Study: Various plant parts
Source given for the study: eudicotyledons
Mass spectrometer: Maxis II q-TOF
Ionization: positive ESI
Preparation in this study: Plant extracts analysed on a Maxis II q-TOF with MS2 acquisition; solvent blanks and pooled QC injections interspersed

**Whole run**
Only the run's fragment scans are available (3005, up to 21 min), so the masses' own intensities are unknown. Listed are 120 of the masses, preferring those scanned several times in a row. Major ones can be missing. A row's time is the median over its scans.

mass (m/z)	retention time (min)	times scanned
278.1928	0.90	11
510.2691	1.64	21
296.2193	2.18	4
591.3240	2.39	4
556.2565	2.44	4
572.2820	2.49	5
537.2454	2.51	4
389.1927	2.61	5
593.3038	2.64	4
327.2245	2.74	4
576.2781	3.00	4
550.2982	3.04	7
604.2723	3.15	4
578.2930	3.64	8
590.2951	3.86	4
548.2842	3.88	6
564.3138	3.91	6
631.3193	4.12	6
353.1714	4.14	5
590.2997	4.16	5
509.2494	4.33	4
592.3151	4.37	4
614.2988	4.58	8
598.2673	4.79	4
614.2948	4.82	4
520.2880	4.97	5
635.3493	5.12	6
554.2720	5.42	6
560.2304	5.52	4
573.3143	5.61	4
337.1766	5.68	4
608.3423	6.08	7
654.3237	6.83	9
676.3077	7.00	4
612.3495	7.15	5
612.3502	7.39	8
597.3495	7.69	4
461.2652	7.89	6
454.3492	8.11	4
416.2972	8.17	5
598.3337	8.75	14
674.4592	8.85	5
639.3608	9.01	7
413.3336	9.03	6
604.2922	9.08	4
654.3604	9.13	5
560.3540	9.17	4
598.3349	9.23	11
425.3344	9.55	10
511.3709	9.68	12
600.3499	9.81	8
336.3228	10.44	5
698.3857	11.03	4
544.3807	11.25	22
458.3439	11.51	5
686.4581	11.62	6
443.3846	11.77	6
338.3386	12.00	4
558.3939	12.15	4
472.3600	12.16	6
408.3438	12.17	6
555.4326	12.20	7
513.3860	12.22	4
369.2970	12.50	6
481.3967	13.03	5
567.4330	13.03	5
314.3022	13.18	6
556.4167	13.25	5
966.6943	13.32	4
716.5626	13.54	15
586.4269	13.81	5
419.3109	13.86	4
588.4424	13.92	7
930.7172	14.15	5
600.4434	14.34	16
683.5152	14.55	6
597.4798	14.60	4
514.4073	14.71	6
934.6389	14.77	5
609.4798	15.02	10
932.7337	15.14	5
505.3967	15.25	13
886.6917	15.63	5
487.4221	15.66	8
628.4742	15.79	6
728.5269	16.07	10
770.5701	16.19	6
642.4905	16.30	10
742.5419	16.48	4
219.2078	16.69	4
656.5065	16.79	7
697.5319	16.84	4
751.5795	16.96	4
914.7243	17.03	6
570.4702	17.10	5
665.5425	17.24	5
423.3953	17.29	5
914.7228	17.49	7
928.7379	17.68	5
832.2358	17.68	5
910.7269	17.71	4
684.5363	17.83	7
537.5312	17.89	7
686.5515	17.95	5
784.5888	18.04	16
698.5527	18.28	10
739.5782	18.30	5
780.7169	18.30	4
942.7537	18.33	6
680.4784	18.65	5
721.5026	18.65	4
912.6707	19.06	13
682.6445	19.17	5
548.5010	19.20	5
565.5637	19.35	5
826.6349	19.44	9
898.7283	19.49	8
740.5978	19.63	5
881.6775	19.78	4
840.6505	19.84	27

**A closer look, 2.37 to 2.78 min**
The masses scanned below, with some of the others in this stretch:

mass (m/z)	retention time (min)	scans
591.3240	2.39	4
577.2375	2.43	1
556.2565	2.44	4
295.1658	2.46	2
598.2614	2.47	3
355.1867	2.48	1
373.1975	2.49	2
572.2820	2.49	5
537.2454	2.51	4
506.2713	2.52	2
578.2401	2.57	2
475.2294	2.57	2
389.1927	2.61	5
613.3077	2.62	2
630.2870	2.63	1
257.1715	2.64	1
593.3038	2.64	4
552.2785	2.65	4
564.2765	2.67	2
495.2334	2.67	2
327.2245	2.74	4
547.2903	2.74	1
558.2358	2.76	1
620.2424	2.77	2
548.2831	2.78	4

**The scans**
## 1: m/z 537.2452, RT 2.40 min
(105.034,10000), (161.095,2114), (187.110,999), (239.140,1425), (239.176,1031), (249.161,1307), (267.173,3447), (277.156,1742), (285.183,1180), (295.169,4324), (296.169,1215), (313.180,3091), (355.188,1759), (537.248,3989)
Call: Best ion formula, uncertain: C29H38NaO8+. Another ion of the same compound would help confirm this. Confidence 0.79.
Fragment ions:
  m/z 537.248 C29H38NaO8+ precursor
  m/z 105.034 C7H5O+

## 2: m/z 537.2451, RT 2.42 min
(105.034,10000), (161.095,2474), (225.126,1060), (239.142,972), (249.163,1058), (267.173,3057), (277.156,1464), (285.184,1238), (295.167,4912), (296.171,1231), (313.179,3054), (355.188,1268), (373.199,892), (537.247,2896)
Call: Best ion formula, uncertain: C29H38NaO8+. Another ion of the same compound would help confirm this. Confidence 0.78.
Fragment ions:
  m/z 537.247 C29H38NaO8+ precursor
  m/z 105.034 C7H5O+

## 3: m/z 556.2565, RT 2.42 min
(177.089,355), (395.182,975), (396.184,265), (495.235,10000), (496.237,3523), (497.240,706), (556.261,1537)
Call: Ranked ion formulas (unconfirmed): C30H38NO9+, score 0.19. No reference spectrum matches.

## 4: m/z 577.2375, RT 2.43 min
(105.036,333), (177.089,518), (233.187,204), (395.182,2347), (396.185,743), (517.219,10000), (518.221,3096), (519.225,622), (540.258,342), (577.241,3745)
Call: C31H38NaO9+; most likely C31H38O9 as [M+Na]+. No structure assigned. Another ion of the same compound would help confirm this. Confidence 0.92.
Fragment ions:
  m/z 577.241 C31H38NaO9+ precursor
  m/z 517.219 C29H34NaO7+ loss of C2H4O2

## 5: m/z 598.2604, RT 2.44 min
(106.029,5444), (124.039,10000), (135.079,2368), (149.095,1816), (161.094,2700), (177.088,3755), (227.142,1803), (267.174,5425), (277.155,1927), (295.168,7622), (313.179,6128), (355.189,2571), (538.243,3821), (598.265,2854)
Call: C32H40NO10+; most likely C32H39NO10 as [M+H]+. No structure assigned. Confidence 0.96.
Fragment ions:
  m/z 598.265 C32H40NO10+ precursor
  m/z 538.243 C30H36NO8+ loss of C2H4O2
  m/z 355.189 C22H27O4+
  m/z 313.179 C20H25O3+
  m/z 295.168 C20H23O2+
  m/z 267.174 C19H23O+
  m/z 227.142 C16H19O+
  m/z 161.094 C11H13O+
  m/z 149.095 C10H13O+
  m/z 135.079 C9H11O+
  m/z 124.039 C6H6NO2+
  m/z 106.029 C6H4NO+

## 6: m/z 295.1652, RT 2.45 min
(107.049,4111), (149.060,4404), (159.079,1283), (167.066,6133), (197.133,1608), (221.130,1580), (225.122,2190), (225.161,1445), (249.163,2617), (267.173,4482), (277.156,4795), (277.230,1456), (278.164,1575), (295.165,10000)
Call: Precursor loses H2O to 277.156. No formula scored well. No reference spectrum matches.

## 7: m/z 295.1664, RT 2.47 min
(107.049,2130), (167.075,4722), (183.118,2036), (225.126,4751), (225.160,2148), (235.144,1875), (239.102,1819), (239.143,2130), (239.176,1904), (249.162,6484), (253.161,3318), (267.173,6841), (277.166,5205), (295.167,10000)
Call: The ion is C20H23O2+. This scan alone may not settle the call. Confidence 0.98.
Fragment ions:
  m/z 295.167 C20H23O2+ precursor
  m/z 267.173 C19H23O+ loss of CO
  m/z 253.161 C18H21O+ loss of C2H2O
  m/z 249.162 C19H21+ loss of CH2O2
  m/z 239.143 C17H19O+ loss of C3H4O
  m/z 225.126 C16H17O+ loss of C4H6O
  m/z 183.118 C14H15+
  m/z 107.049 C7H7O+

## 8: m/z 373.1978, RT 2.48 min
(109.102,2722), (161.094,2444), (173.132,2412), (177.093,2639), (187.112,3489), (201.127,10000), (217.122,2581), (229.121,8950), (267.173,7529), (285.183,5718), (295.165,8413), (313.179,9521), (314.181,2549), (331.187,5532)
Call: Precursor loses C2H2O to 331.187, C2H4O2 to 313.179. Low-mass fragments fit 109.102 C8H13+. Ranked ion formulas (unconfirmed): C17H29N2O7+, score 0.14. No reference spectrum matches.

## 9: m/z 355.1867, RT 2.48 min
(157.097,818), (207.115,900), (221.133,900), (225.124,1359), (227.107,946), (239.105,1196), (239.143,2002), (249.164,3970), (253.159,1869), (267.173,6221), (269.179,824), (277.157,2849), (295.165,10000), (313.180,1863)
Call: Best ion formula, uncertain: C22H27O4+. This scan alone may not settle the call. Confidence 0.87.
Fragment ions:
  m/z 313.180 C20H25O3+ loss of C2H2O
  m/z 277.157 C20H21O+ loss of C2H6O3
  m/z 267.173 C19H23O+ loss of C3H4O3
  m/z 253.159 C18H21O+
  m/z 249.164 C19H21+
  m/z 239.143 C17H19O+
  m/z 239.105 C16H15O2+
  m/z 227.107 C15H15O2+
  m/z 221.133 C17H17+
  m/z 207.115 C16H15+

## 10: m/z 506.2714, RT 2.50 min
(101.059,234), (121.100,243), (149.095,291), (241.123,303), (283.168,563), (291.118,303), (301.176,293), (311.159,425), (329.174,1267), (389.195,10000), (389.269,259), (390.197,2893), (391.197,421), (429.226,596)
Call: C27H40NO8+; most likely C27H36O8 as [M+NH4]+. No structure assigned. Confidence 0.95.
Fragment ions:
  m/z 429.226 C25H33O6+ loss of C2H7NO2
  m/z 389.195 C22H29O6+
  m/z 329.174 C20H25O4+
  m/z 283.168 C19H23O2+

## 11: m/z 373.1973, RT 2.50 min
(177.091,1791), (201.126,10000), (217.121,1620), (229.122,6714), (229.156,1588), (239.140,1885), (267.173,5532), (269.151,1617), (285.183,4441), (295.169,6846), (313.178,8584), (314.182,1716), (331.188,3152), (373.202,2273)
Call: Precursor loses C2H2O to 331.188, C2H4O2 to 313.178. Ranked ion formulas (unconfirmed): C22H29O5+, score 0.09. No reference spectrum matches.

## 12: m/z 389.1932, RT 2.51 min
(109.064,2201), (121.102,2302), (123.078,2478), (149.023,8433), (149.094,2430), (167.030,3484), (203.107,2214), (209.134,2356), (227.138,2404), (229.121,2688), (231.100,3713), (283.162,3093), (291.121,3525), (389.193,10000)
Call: Best ion formula, uncertain: C20H30NaO6+. Confidence 0.66.
Fragment ions:
  m/z 389.193 C20H30NaO6+ precursor
  m/z 227.138 C14H20NaO+
  m/z 209.134 C16H17+
  m/z 203.107 C13H15O2+
  m/z 167.030 C6H8NaO4+
  m/z 149.094 C8H14NaO+
  m/z 149.023 C8H5O3+
  m/z 123.078 C6H12NaO+
  m/z 121.102 C9H13+
  m/z 109.064 C7H9O+

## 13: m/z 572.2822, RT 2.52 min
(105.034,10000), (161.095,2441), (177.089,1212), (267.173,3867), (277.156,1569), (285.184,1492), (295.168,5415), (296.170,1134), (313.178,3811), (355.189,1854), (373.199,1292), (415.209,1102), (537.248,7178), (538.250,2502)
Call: Elutes with scan 4, and the two masses fit one molecule, C31H38O9, as [M+Na]+ there and [M+NH4]+ here. That would make the ion C31H42NO9+.
Fragment ions:
  m/z 537.248 C31H37O8+ loss of H2O + NH3
  m/z 415.209 C24H31O6+
  m/z 373.199 C22H29O5+
  m/z 355.189 C22H27O4+
  m/z 313.178 C20H25O3+
  m/z 295.168 C20H23O2+
  m/z 285.184 C19H25O2+
  m/z 277.156 C20H21O+
  m/z 267.173 C19H23O+
  m/z 177.089 C11H13O2+
  m/z 161.095 C11H13O+
  m/z 105.034 C7H5O+

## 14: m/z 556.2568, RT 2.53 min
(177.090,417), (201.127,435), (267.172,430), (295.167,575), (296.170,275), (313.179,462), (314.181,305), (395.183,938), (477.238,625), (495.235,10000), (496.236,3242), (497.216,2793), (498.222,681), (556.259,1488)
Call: Ranked ion formulas (unconfirmed): C27H42NO9S+, score 0.11; C30H38NO9+, score 0.09. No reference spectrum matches.

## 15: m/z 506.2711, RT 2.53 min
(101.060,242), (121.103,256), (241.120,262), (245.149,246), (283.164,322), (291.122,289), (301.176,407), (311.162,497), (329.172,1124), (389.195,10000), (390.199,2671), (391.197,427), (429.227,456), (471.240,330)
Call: C27H40NO8+; most likely C27H36O8 as [M+NH4]+. No structure assigned. Confidence 0.94.
Fragment ions:
  m/z 429.227 C25H33O6+ loss of C2H7NO2
  m/z 389.195 C22H29O6+
  m/z 329.172 C20H25O4+
  m/z 311.162 C20H23O3+
  m/z 301.176 C19H25O3+

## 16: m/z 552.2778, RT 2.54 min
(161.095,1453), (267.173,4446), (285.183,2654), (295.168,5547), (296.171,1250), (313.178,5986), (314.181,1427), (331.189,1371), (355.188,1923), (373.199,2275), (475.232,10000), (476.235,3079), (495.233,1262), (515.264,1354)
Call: C28H42NO10+; most likely C28H38O10 as [M+NH4]+. No structure assigned. Confidence 0.98.
Ranked candidates for C28H38O10 [M+NH4]+:
  C=C1C(OC(C)=O)CC(=O)C(C)(C)C=CC(C)C(=O)C2(OC(C)=O)CC(C)C(OC(C)=O)C2C1OC(C)=O 0.18
  CC(=O)OC1C(=O)C(C)=CC23OC2(CC(C)C3OC(C)=O)C(OC(C)=O)C(C)C(OC(C)=O)C2C1C2(C)C 0.07
  CC(=O)OC1C(C)=CC23OC2(CC(C)C3=O)C(OC(C)=O)C(C)C(OC(C)=O)C2C(C1OC(C)=O)C2(C)C 0.05
  CC(=O)OC1C(C)=CC23OC2(CC(C)C3OC(C)=O)C(=O)C(C)C(OC(C)=O)C2C(C1OC(C)=O)C2(C)C 0.04
  not listed 0.66
Fragment ions:
  m/z 475.232 C26H35O8+ loss of C2H7NO2
  m/z 373.199 C22H29O5+
  m/z 355.188 C22H27O4+
  m/z 331.189 C20H27O4+
  m/z 313.178 C20H25O3+
  m/z 295.168 C20H23O2+
  m/z 285.183 C19H25O2+
  m/z 267.173 C19H23O+
  m/z 161.095 C11H13O+

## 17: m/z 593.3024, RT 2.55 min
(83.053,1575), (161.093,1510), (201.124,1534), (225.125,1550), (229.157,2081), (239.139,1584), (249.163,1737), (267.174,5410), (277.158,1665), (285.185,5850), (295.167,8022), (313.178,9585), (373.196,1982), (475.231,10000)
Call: Best ion formula, uncertain: C30H50KO9+. Another ion of the same compound would help confirm this. Confidence 0.54.
Fragment ions:
  m/z 475.231 C21H40KO9+
  m/z 373.196 C17H34KO6+
  m/z 239.139 C12H24KO2+
  m/z 229.157 C16H21O+

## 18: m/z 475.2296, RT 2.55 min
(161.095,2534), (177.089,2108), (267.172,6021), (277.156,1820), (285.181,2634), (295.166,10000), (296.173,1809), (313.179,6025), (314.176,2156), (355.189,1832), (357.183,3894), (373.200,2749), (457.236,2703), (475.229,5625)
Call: Best ion formula, uncertain: C26H35O8+. Confidence 0.58.
Fragment ions:
  m/z 475.229 C26H35O8+ precursor
  m/z 373.200 C22H29O5+
  m/z 357.183 C25H25O2+
  m/z 355.189 C22H27O4+
  m/z 313.179 C20H25O3+
  m/z 295.166 C20H23O2+
  m/z 285.181 C19H25O2+
  m/z 277.156 C20H21O+
  m/z 267.172 C19H23O+
  m/z 177.089 C11H13O2+
  m/z 161.095 C11H13O+

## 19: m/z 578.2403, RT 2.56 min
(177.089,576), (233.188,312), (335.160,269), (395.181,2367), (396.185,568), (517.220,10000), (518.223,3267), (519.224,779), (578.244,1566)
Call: Ranked ion formulas (unconfirmed): C32H36NO9+, score 0.08. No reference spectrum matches.

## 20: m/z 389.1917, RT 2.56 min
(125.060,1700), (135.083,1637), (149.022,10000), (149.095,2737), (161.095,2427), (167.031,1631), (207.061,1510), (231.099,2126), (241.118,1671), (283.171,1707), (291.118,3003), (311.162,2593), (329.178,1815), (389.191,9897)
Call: Best ion formula, uncertain: C22H29O6+. This scan alone may not settle the call. Confidence 0.71.
Fragment ions:
  m/z 389.191 C22H29O6+ precursor
  m/z 311.162 C20H23O3+ loss of C2H6O3
  m/z 283.171 C19H23O2+
  m/z 231.099 C14H15O3+
  m/z 161.095 C11H13O+
  m/z 149.095 C10H13O+
  m/z 149.022 C8H5O3+
  m/z 125.060 C7H9O2+

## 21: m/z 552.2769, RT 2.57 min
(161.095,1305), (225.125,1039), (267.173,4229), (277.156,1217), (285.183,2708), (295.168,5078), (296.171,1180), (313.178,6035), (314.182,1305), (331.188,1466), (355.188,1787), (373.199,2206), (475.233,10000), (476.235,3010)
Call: C28H42NO10+; most likely C28H38O10 as [M+NH4]+. No structure assigned. Confidence 0.98.
Ranked candidates for C28H38O10 [M+NH4]+:
  C=C1C(OC(C)=O)CC(=O)C(C)(C)C=CC(C)C(=O)C2(OC(C)=O)CC(C)C(OC(C)=O)C2C1OC(C)=O 0.18
  CC(=O)OC1C(=O)C(C)=CC23OC2(CC(C)C3OC(C)=O)C(OC(C)=O)C(C)C(OC(C)=O)C2C1C2(C)C 0.07
  CC(=O)OC1C(C)=CC23OC2(CC(C)C3=O)C(OC(C)=O)C(C)C(OC(C)=O)C2C(C1OC(C)=O)C2(C)C 0.05
  CC(=O)OC1C(C)=CC23OC2(CC(C)C3OC(C)=O)C(=O)C(C)C(OC(C)=O)C2C(C1OC(C)=O)C2(C)C 0.04
  not listed 0.66
Fragment ions:
  m/z 475.233 C26H35O8+ loss of C2H7NO2
  m/z 373.199 C22H29O5+
  m/z 355.188 C22H27O4+
  m/z 331.188 C20H27O4+
  m/z 313.178 C20H25O3+
  m/z 295.168 C20H23O2+
  m/z 285.183 C19H25O2+
  m/z 277.156 C20H21O+
  m/z 267.173 C19H23O+
  m/z 225.125 C16H17O+
  m/z 161.095 C11H13O+

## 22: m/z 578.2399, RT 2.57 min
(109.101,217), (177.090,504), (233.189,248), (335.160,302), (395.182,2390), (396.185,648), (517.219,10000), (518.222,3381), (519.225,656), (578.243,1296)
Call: Ranked ion formulas (unconfirmed): C32H36NO9+, score 0.13. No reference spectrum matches.

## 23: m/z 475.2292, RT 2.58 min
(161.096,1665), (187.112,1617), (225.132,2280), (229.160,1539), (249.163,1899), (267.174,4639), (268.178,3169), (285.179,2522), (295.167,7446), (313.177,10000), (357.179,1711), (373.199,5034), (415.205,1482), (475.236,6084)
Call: Best ion formula, uncertain: C26H35O8+. This scan alone may not settle the call. Confidence 0.83.
Fragment ions:
  m/z 475.236 C26H35O8+ precursor
  m/z 373.199 C22H29O5+
  m/z 313.177 C20H25O3+
  m/z 295.167 C20H23O2+
  m/z 267.174 C19H23O+
  m/z 249.163 C19H21+
  m/z 229.160 C16H21O+
  m/z 225.132 C9H21O6+
  m/z 187.112 C13H15O+
  m/z 161.096 C11H13O+

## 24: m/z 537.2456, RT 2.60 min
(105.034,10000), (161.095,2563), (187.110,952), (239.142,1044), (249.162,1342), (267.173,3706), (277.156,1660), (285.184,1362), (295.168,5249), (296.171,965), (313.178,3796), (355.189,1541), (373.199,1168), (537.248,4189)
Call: The ion is C31H37O8+. Confidence 0.98.
Fragment ions:
  m/z 537.248 C31H37O8+ precursor
  m/z 373.199 C22H29O5+
  m/z 355.189 C22H27O4+
  m/z 313.178 C20H25O3+
  m/z 295.168 C20H23O2+
  m/z 285.184 C19H25O2+
  m/z 277.156 C20H21O+
  m/z 267.173 C19H23O+
  m/z 249.162 C19H21+
  m/z 239.142 C17H19O+
  m/z 187.110 C13H15O+
  m/z 161.095 C11H13O+
  m/z 105.034 C7H5O+

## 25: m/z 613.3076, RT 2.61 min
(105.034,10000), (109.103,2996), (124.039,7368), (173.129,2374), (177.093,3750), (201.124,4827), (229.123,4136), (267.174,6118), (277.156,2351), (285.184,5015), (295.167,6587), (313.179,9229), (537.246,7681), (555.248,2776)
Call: Best ion formula, uncertain: C33H45N2O9+. Another ion of the same compound would help confirm this. Confidence 0.80.
Fragment ions:
  m/z 537.246 C31H37O8+ loss of C2H8N2O
  m/z 313.179 C20H25O3+
  m/z 285.184 C19H25O2+
  m/z 267.174 C19H23O+
  m/z 229.123 C15H17O2+
  m/z 201.124 C9H17N2O3+
  m/z 173.129 C8H17N2O2+
  m/z 124.039 C6H6NO2+
  m/z 109.103 C8H13+
  m/z 105.034 C7H5O+

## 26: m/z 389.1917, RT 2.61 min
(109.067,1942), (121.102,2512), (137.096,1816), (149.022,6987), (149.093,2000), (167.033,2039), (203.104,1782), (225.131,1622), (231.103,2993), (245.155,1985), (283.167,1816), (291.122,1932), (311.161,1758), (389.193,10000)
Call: Best ion formula, uncertain: C22H29O6+. This scan alone may not settle the call. Confidence 0.77.
Fragment ions:
  m/z 389.193 C22H29O6+ precursor
  m/z 311.161 C20H23O3+ loss of C2H6O3
  m/z 291.122 C16H19O5+ loss of C6H10O
  m/z 283.167 C19H23O2+
  m/z 245.155 C16H21O2+
  m/z 231.103 C14H15O3+
  m/z 225.131 C9H21O6+
  m/z 203.104 C13H15O2+
  m/z 167.033 C8H7O4+
  m/z 149.022 C8H5O3+
  m/z 137.096 C9H13O+
  m/z 121.102 C9H13+

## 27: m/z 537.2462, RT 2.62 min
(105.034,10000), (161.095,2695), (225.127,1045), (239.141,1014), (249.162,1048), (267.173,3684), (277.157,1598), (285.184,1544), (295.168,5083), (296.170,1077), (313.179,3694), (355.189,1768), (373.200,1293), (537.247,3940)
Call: The ion is C31H37O8+. Confidence 0.98.
Fragment ions:
  m/z 537.247 C31H37O8+ precursor
  m/z 373.200 C22H29O5+
  m/z 355.189 C22H27O4+
  m/z 313.179 C20H25O3+
  m/z 295.168 C20H23O2+
  m/z 285.184 C19H25O2+
  m/z 277.157 C20H21O+
  m/z 267.173 C19H23O+
  m/z 249.162 C19H21+
  m/z 239.141 C17H19O+
  m/z 225.127 C16H17O+
  m/z 161.095 C11H13O+
  m/z 105.034 C7H5O+

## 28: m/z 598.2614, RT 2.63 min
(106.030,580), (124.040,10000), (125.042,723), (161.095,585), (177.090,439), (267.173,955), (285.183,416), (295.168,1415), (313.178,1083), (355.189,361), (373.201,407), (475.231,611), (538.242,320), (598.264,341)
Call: C32H40NO10+; most likely C32H39NO10 as [M+H]+. No structure assigned. Confidence 0.97.
Fragment ions:
  m/z 598.264 C32H40NO10+ precursor
  m/z 475.231 C26H35O8+
  m/z 373.201 C22H29O5+
  m/z 313.178 C20H25O3+
  m/z 295.168 C20H23O2+
  m/z 285.183 C19H25O2+
  m/z 267.173 C19H23O+
  m/z 177.090 C11H13O2+
  m/z 161.095 C11H13O+
  m/z 124.040 C6H6NO2+
  m/z 106.030 C6H4NO+

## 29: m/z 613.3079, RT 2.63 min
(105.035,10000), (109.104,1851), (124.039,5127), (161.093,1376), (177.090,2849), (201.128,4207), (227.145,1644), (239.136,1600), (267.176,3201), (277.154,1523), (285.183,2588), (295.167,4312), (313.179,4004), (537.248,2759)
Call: Best ion formula, uncertain: C33H45N2O9+. Another ion of the same compound would help confirm this. Confidence 0.84.
Fragment ions:
  m/z 537.248 C31H37O8+ loss of C2H8N2O
  m/z 313.179 C20H25O3+
  m/z 277.154 C15H21N2O3+
  m/z 267.176 C19H23O+
  m/z 227.145 C16H19O+
  m/z 201.128 C14H17O+
  m/z 177.090 C11H13O2+
  m/z 161.093 C6H13N2O3+
  m/z 124.039 C6H6NO2+
  m/z 105.035 C7H5O+

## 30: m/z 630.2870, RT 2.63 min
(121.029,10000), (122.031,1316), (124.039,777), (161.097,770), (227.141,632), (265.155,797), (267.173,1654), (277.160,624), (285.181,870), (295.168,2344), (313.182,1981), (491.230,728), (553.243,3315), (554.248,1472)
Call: C33H44NO11+; most likely C33H40O11 as [M+NH4]+. No structure assigned. Confidence 0.95. Likely class: Prenol lipids.
Fragment ions:
  m/z 553.243 C31H37O9+ loss of C2H7NO2
  m/z 491.230 C26H35O9+
  m/z 295.168 C20H23O2+
  m/z 285.181 C19H25O2+
  m/z 277.160 C20H21O+
  m/z 267.173 C19H23O+
  m/z 265.155 C19H21O+
  m/z 227.141 C16H19O+
  m/z 161.097 C11H13O+
  m/z 121.029 C7H5O2+

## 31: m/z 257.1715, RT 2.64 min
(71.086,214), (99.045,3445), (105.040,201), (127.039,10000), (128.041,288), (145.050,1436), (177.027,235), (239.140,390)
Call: C14H25O4+; most likely C14H24O4 as [M+H]+. No structure assigned. Confidence 0.95.
Fragment ions:
  m/z 145.050 C6H9O4+
  m/z 127.039 C6H7O3+
  m/z 99.045 C5H7O2+

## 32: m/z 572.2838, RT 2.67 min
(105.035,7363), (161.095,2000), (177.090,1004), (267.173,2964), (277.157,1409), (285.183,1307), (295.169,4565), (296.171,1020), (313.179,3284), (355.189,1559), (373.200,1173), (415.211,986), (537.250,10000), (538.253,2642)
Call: This mass peaks at the same time as that of scan 4, and together they fit one molecule, C31H38O9, as [M+Na]+ there and [M+NH4]+ here. That would make the ion C31H42NO9+.
Fragment ions:
  m/z 537.250 C31H37O8+ loss of H2O + NH3
  m/z 415.211 C24H31O6+
  m/z 373.200 C22H29O5+
  m/z 355.189 C22H27O4+
  m/z 313.179 C20H25O3+
  m/z 295.169 C20H23O2+
  m/z 285.183 C19H25O2+
  m/z 277.157 C20H21O+
  m/z 267.173 C19H23O+
  m/z 177.090 C11H13O2+
  m/z 161.095 C11H13O+
  m/z 105.035 C7H5O+

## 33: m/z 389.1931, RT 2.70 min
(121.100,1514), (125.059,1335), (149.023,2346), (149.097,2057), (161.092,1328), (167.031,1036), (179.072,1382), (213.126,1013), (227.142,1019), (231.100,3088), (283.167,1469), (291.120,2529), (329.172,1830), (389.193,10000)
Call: C22H29O6+; most likely C22H28O6 as [M+H]+. No structure assigned. Confidence 0.75.
Fragment ions:
  m/z 389.193 C22H29O6+ precursor
  m/z 329.172 C20H25O4+ loss of C2H4O2
  m/z 291.120 C16H19O5+ loss of C6H10O
  m/z 283.167 C19H23O2+
  m/z 231.100 C14H15O3+
  m/z 227.142 C16H19O+
  m/z 213.126 C15H17O+
  m/z 179.072 C10H11O3+
  m/z 149.097 C10H13O+
  m/z 149.023 C8H5O3+
  m/z 125.059 C7H9O2+
  m/z 121.100 C9H13+

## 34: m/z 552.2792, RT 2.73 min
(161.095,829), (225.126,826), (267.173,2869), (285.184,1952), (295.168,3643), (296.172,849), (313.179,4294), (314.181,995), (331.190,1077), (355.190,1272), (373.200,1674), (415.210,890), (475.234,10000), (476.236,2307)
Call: C28H42NO10+; most likely C28H38O10 as [M+NH4]+. No structure assigned. Confidence 0.98.
Ranked candidates for C28H38O10 [M+NH4]+:
  C=C1C(OC(C)=O)CC(=O)C(C)(C)C=CC(C)C(=O)C2(OC(C)=O)CC(C)C(OC(C)=O)C2C1OC(C)=O 0.18
  CC(=O)OC1C(=O)C(C)=CC23OC2(CC(C)C3OC(C)=O)C(OC(C)=O)C(C)C(OC(C)=O)C2C1C2(C)C 0.07
  CC(=O)OC1C(C)=CC23OC2(CC(C)C3=O)C(OC(C)=O)C(C)C(OC(C)=O)C2C(C1OC(C)=O)C2(C)C 0.05
  CC(=O)OC1C(C)=CC23OC2(CC(C)C3OC(C)=O)C(=O)C(C)C(OC(C)=O)C2C(C1OC(C)=O)C2(C)C 0.04
  not listed 0.66
Fragment ions:
  m/z 475.234 C26H35O8+ loss of C2H7NO2
  m/z 415.210 C24H31O6+
  m/z 373.200 C22H29O5+
  m/z 355.190 C22H27O4+
  m/z 331.190 C20H27O4+
  m/z 313.179 C20H25O3+
  m/z 295.168 C20H23O2+
  m/z 285.184 C19H25O2+
  m/z 267.173 C19H23O+
  m/z 225.126 C16H17O+
  m/z 161.095 C11H13O+

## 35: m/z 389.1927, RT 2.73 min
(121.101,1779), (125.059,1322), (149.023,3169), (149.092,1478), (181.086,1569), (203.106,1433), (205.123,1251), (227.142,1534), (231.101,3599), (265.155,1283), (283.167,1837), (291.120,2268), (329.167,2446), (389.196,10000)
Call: Best ion formula, uncertain: C22H29O6+. Confidence 0.88. Likely class: Prenol lipids. This scan alone may not settle the call.
Fragment ions:
  m/z 389.196 C22H29O6+ precursor
  m/z 291.120 C16H19O5+ loss of C6H10O
  m/z 283.167 C19H23O2+
  m/z 265.155 C19H21O+
  m/z 231.101 C14H15O3+
  m/z 227.142 C16H19O+
  m/z 205.123 C13H17O2+
  m/z 203.106 C13H15O2+
  m/z 181.086 C10H13O3+
  m/z 149.023 C8H5O3+
  m/z 125.059 C7H9O2+
  m/z 121.101 C9H13+

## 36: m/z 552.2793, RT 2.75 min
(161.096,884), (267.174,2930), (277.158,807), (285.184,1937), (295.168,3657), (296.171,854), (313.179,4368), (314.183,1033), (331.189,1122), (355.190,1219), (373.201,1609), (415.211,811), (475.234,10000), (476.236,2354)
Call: C28H42NO10+; most likely C28H38O10 as [M+NH4]+. No structure assigned. Confidence 0.98.
Ranked candidates for C28H38O10 [M+NH4]+:
  C=C1C(OC(C)=O)CC(=O)C(C)(C)C=CC(C)C(=O)C2(OC(C)=O)CC(C)C(OC(C)=O)C2C1OC(C)=O 0.18
  CC(=O)OC1C(=O)C(C)=CC23OC2(CC(C)C3OC(C)=O)C(OC(C)=O)C(C)C(OC(C)=O)C2C1C2(C)C 0.07
  CC(=O)OC1C(C)=CC23OC2(CC(C)C3=O)C(OC(C)=O)C(C)C(OC(C)=O)C2C(C1OC(C)=O)C2(C)C 0.05
  CC(=O)OC1C(C)=CC23OC2(CC(C)C3OC(C)=O)C(=O)C(C)C(OC(C)=O)C2C(C1OC(C)=O)C2(C)C 0.04
  not listed 0.66
Fragment ions:
  m/z 475.234 C26H35O8+ loss of C2H7NO2
  m/z 415.211 C24H31O6+
  m/z 373.201 C22H29O5+
  m/z 355.190 C22H27O4+
  m/z 331.189 C20H27O4+
  m/z 313.179 C20H25O3+
  m/z 295.168 C20H23O2+
  m/z 285.184 C19H25O2+
  m/z 277.158 C20H21O+
  m/z 267.174 C19H23O+
  m/z 161.096 C11H13O+

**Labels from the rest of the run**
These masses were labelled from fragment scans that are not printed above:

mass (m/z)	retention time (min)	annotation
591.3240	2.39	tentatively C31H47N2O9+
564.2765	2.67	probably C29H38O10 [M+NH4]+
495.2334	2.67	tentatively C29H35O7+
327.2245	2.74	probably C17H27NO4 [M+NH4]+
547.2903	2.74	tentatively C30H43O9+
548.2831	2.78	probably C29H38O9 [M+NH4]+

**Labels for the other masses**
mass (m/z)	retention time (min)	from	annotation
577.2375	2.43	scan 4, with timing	probably [M+Na]+ of the molecule that gives 572.2820 (C31H38O9)
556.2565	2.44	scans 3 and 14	unknown
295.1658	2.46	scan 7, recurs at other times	probably C20H23O2+ (perhaps background, or a peak's tail)
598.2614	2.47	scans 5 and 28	probably C32H39NO10 [M+H]+
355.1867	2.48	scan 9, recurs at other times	tentatively C22H27O4+ (perhaps background, or a peak's tail)
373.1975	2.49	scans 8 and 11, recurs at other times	unknown (perhaps background, or a peak's tail)
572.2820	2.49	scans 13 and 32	probably C31H38O9 [M+NH4]+
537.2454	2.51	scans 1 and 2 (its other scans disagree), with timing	tentatively C29H38NaO8+, though it may just be [M+H-H2O]+ of the molecule that gives 572.2820 (C31H38O9)
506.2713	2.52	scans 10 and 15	probably C27H36O8 [M+NH4]+
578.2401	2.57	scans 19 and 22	unknown
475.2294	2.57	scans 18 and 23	tentatively C26H35O8+
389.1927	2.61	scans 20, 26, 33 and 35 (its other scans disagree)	probably C22H28O6 [M+H]+
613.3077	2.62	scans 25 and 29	tentatively C33H45N2O9+
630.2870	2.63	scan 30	probably C33H40O11 [M+NH4]+
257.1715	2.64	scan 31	probably C14H24O4 [M+H]+
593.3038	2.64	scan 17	tentatively C30H50KO9+
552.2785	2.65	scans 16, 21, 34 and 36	probably C28H38O10 [M+NH4]+
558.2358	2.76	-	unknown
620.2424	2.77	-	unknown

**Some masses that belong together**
- At 2.49 min, 2 masses probably come from one molecule, C31H38O9: 572.2820 [M+NH4]+ and 577.2375 [M+Na]+.